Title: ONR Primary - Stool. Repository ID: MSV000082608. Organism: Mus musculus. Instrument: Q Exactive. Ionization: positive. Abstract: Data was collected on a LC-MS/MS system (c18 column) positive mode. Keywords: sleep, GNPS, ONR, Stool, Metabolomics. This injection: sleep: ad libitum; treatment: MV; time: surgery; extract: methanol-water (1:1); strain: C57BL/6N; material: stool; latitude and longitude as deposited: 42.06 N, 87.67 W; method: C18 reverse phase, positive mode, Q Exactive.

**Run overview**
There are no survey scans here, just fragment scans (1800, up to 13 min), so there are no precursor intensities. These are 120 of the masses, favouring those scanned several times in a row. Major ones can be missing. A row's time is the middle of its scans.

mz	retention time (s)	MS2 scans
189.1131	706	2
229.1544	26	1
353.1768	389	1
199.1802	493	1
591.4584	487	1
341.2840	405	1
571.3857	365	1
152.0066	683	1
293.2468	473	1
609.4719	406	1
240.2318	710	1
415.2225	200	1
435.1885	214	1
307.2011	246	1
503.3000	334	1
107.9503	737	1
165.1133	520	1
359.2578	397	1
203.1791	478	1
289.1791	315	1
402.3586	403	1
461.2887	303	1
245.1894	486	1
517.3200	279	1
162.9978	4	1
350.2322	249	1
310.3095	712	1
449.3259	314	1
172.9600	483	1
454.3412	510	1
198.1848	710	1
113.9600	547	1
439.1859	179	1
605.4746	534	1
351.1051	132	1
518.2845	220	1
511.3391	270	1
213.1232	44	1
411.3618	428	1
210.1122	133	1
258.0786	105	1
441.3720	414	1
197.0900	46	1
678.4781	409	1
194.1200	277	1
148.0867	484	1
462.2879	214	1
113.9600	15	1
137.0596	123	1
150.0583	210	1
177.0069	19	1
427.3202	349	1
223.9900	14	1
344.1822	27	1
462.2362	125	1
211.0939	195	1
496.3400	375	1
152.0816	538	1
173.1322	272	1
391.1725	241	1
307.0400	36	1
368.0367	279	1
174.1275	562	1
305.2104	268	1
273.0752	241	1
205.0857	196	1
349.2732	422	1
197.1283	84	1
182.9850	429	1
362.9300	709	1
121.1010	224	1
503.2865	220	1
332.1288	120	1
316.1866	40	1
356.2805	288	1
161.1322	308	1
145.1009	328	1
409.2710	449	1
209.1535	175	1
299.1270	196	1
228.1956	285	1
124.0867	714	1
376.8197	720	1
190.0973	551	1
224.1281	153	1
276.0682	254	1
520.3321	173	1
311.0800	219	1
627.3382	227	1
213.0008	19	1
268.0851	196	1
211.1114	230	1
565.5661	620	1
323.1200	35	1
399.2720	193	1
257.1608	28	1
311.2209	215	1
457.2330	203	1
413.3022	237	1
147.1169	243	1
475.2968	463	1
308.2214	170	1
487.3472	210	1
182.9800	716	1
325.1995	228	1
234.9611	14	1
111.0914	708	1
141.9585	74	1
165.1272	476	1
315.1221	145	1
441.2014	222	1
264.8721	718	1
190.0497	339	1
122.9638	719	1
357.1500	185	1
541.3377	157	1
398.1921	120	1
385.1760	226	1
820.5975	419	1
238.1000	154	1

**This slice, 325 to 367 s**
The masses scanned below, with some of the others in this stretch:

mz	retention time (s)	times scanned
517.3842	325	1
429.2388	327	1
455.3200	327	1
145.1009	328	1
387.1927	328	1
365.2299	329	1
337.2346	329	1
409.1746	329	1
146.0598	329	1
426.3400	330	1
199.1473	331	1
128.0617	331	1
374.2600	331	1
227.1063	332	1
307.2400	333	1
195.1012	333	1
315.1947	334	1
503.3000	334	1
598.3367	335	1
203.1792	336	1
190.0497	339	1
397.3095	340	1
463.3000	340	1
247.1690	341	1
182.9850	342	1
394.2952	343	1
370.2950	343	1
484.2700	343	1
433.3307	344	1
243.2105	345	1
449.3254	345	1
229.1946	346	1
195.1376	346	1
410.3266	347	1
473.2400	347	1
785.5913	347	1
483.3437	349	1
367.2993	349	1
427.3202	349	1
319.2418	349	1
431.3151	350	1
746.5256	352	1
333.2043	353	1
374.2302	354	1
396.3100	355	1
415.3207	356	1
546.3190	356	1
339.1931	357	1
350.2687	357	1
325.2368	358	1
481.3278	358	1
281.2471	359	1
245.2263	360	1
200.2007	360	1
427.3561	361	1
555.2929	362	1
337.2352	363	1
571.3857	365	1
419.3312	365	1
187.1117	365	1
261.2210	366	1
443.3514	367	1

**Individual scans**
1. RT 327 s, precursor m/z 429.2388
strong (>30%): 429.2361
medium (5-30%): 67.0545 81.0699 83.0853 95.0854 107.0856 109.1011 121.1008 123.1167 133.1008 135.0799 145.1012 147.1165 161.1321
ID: By mass alone: 161.1321 C12H17+, 133.1008 C10H13+, 107.0856 C8H11+, 95.0854 C7H11+, 81.0699 C6H9+. Candidate ion formulas, none certain: C22H38O6P+ 0.41; C24H33N2O5+ 0.21.

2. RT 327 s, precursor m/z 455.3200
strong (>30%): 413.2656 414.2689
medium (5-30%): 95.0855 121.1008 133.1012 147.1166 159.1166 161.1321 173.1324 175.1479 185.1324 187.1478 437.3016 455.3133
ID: Best ion formula, uncertain: C22H47O9+. The call may need more than this one scan. Much of the strong signal is not assigned to this ion.

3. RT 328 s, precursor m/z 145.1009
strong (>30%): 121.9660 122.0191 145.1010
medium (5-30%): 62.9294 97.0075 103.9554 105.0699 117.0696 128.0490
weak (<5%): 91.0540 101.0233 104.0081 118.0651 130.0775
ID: Best ion formula, uncertain: C11H13+. Possibly formed in the source. Much of the strong signal is not assigned to this ion.

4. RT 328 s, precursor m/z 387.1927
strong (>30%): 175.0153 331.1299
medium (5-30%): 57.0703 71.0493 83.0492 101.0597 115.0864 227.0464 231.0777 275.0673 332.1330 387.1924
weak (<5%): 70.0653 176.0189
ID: Losses from the precursor: C4H8 to 331.1299. Best ion formula, uncertain: C21H27N2O5+. Estimated probability 0.75.

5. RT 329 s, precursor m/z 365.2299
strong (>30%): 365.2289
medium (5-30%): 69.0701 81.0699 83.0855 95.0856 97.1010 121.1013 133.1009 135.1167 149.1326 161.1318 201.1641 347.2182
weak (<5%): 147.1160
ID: Best ion formula, uncertain: C19H34NaO5+. A better scan would help confirm this. Estimated probability 0.83.

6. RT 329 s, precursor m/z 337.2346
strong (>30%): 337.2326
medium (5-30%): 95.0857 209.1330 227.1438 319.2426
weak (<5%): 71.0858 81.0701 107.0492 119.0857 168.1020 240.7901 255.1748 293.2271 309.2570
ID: By mass alone: 119.0857 C9H11+, 107.0492 C7H7O+, 95.0857 C7H11+, 81.0701 C6H9+, 71.0858 C5H11+.

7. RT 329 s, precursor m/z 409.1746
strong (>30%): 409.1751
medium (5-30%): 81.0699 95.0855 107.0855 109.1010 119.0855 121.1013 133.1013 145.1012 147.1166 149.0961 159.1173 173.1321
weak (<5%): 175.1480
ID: Best ion formula, uncertain: C21H26N2NaO5+. Another ion of the same compound would help confirm this. Estimated probability 0.71.

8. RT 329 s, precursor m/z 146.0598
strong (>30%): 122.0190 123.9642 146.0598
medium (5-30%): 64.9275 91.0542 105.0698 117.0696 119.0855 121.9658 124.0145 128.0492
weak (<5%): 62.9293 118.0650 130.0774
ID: Losses from the precursor: H2O to 128.0492. Composition C9H8NO+; not identified further.

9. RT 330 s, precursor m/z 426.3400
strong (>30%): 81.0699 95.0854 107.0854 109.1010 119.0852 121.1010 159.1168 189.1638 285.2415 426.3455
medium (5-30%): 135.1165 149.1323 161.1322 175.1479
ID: By mass alone: 159.1168 C12H15+, 121.1010 C9H13+, 109.1010 C8H13+, 107.0854 C8H11+, 95.0854 C7H11+.

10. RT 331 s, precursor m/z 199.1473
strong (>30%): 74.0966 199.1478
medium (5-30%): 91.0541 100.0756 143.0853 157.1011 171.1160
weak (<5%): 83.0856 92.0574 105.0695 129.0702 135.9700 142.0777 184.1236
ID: Losses from the precursor: C2H4 to 171.1160, C3H6 to 157.1011, C4H8 to 143.0853. Best ion formula, uncertain: C15H19+. Estimated probability 0.64.

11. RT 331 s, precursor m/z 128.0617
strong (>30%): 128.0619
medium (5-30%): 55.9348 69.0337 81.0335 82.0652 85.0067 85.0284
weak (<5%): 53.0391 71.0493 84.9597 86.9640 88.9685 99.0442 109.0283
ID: Likely inorganic or metal-containing ion. A better scan would help confirm this. Estimated probability 0.78.

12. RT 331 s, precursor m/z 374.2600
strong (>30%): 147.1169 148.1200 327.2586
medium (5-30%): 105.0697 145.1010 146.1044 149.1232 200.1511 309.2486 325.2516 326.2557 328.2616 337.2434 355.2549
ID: By mass alone: 147.1169 C11H15+, 145.1010 C11H13+, 105.0697 C8H9+.

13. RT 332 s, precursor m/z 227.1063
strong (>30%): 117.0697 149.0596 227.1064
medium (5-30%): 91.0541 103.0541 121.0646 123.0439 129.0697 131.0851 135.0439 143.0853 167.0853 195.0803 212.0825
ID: Losses from the precursor: CH4O to 195.0803, C2H4O2 to 167.0853, C6H6 to 149.0596. Fragments: 149.0596 C9H9O2+, 121.0646 C8H9O+, 117.0697 C9H9+, 91.0541 C7H7+. [M+H]+ of C15H14O2; best candidate, uncertain: Pinosylvin methyl ether, COc1cc(O)cc(C=Cc2ccccc2)c1. Estimated probability 0.65. Class: Stilbenes.
Structure candidates for C15H14O2 [M+H]+, most likely first: Pinosylvin methyl ether, COc1cc(O)cc(C=Cc2ccccc2)c1 0.65 | C=C1C(OC)=CC(=O)C1C=Cc1ccccc1 0.04 | 5-methoxy-2-[(E)-2-phenylethenyl]phenol, COc1ccc(C=Cc2ccccc2)c(O)c1 0.03 | none of these 0.28

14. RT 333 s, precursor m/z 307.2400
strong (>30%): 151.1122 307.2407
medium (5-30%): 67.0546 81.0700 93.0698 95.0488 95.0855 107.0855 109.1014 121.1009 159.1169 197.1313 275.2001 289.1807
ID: Best ion formula, uncertain: C23H31+. A better scan would help confirm this. Estimated probability 0.63.

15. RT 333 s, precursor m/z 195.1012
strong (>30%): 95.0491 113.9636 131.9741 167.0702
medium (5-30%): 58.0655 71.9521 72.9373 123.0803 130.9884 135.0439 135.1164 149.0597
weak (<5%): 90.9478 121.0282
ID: Losses from the precursor: C2H4 to 167.0702, C2H6O to 149.0597. C11H15O3+; most likely C11H14O3 as [M+H]+. No structure assigned.

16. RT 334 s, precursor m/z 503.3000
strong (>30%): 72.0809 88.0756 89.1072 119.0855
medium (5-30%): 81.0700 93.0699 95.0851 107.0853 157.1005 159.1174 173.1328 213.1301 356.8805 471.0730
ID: Best ion formula, uncertain: C29H43O7+. A better scan would help confirm this.

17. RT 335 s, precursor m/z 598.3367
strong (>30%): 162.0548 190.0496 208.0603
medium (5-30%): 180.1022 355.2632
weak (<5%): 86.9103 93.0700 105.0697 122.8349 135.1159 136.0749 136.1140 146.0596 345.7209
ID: Candidate ion formulas, none certain: C34H48NO8+ 0.75.

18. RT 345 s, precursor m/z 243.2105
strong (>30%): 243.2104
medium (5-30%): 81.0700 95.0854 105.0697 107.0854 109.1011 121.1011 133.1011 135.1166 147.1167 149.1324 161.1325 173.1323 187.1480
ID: Peaks explained: 187.1480 C14H19+, 95.0854 C7H11+, 81.0700 C6H9+. Composition C18H27+; not identified further. Estimated probability 1.00.

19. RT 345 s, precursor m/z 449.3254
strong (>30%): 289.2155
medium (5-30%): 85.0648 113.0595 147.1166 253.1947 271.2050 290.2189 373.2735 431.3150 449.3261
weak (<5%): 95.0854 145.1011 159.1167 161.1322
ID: Assigned product ions: 431.3150 C27H43O4+, 289.2155 C19H29O2+, 271.2050 C19H27O+, 85.0648 C5H9O+. Composition C27H45O5+; not identified further. Estimated probability 1.00. Class: Steroids and steroid derivatives.

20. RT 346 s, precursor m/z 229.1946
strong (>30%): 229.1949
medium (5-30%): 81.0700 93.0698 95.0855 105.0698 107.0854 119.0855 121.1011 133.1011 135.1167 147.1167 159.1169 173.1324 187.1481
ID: Composition C17H25+; not identified further. Estimated probability 0.99.

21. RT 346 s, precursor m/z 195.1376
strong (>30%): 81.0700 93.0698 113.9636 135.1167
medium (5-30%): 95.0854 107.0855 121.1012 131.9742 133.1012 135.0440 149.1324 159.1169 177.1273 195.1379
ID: C12H19O2+; most likely C12H18O2 as [M+H]+. No structure assigned. Estimated probability 0.96. Class: Lactones.

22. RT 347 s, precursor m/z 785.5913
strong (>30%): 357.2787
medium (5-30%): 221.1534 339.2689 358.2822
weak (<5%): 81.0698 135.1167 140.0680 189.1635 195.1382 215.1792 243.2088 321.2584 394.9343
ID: Peaks explained: 357.2787 C24H37O2+, 339.2689 C24H35O+, 221.1534 C14H21O2+, 135.1167 C10H15+. Composition C48H81O8+; not identified further. Estimated probability 0.99. Class: Steroids and steroid derivatives.

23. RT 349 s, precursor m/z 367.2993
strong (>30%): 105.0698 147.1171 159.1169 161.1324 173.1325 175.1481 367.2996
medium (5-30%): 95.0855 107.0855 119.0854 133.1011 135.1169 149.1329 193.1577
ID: Fragment formulas: 175.1481 C13H19+, 161.1324 C12H17+, 159.1169 C12H15+. Composition C26H39O+; not identified further. Estimated probability 0.94.

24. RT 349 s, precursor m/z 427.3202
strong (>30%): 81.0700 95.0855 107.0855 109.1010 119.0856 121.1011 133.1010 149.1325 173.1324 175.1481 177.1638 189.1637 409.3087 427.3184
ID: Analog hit: Obeticholic acid | CCC1C(O)C2C3CCC(C(C)CCC(=O)O)C3(C)CCC2C2(C)CCC(O)CC12 | [M+H-2H2O]+ | delta +42.0106 | +C2H2O. 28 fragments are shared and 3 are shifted. Ion formula C28H43O3+. The formula is firmer than the structure.

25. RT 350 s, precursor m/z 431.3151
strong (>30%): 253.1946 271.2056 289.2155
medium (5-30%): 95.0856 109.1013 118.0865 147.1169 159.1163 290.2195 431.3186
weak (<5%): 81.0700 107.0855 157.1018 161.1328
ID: Composition C27H43O4+; not identified further. Estimated probability 1.00.

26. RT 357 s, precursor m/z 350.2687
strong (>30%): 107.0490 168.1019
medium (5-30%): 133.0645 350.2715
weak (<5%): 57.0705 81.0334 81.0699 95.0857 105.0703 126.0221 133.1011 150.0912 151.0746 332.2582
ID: Fragment formulas: 168.1019 C9H14NO2+, 107.0490 C7H7O+. C21H36NO3+; most likely C21H35NO3 as [M+H]+. No structure assigned. Estimated probability 0.98.
Structure candidates for C21H35NO3 [M+H]+, most likely first: CCCCCCCCCCCC(=O)NC(CO)Cc1ccc(O)cc1 (in silico) 0.23 | none of these 0.77

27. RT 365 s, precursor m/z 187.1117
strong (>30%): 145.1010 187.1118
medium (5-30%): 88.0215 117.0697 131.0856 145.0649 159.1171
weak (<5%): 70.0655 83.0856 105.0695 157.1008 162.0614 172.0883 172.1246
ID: Composition C13H15O+; not identified further. Estimated probability 0.99.

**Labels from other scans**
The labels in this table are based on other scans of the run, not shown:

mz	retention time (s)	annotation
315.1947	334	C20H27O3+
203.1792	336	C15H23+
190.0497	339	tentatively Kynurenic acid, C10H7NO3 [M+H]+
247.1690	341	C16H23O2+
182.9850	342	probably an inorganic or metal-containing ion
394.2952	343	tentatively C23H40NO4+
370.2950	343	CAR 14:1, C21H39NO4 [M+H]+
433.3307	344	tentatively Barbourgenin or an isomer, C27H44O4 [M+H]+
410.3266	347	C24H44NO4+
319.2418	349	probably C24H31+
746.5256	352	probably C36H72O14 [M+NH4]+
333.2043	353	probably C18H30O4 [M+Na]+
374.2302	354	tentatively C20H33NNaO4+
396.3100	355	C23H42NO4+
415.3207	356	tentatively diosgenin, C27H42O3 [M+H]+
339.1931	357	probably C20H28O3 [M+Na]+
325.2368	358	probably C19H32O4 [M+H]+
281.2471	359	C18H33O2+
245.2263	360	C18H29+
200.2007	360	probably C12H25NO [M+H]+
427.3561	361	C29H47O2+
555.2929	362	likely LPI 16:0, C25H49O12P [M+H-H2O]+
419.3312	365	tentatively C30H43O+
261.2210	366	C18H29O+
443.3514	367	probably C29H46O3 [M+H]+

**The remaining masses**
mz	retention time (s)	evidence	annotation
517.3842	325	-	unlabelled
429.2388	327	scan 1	unlabelled
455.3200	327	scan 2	tentatively C22H47O9+ (the spectrum may be mixed)
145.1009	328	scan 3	tentatively C11H13+ (the spectrum may be mixed)
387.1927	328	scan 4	tentatively C21H27N2O5+
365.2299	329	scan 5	tentatively C19H34NaO5+
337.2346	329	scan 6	unlabelled
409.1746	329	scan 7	tentatively C21H26N2NaO5+
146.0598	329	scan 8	probably C9H8NO+
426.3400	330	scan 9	unlabelled
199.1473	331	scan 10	tentatively C15H19+
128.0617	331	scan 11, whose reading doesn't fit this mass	unlabelled
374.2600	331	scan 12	unlabelled
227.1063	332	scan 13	tentatively Pinosylvin methyl ether, C15H14O2 [M+H]+
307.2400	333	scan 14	tentatively C23H31+
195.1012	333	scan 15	probably C11H14O3 [M+H]+
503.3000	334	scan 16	tentatively C29H43O7+
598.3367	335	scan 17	unlabelled
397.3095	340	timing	probably [M+H-2H2O]+ of the molecule that gives 433.3307 (tentatively Barbourgenin or an isomer)
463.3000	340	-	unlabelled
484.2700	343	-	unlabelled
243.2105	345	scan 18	C18H27+
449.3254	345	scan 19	C27H45O5+
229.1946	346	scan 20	C17H25+
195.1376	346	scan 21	probably C12H18O2 [M+H]+
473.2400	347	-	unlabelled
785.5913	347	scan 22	C48H81O8+
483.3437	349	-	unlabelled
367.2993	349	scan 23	C26H39O+
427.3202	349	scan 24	C28H43O3+
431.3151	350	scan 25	C27H43O4+
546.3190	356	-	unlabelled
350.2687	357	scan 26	probably C21H35NO3 [M+H]+
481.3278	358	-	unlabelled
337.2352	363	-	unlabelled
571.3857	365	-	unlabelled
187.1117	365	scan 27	C13H15O+

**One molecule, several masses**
- At 344 s, 2 masses probably come from one molecule, tentatively Barbourgenin or an isomer (C27H44O4): 433.3307 [M+H]+ and 397.3095 [M+H-2H2O]+.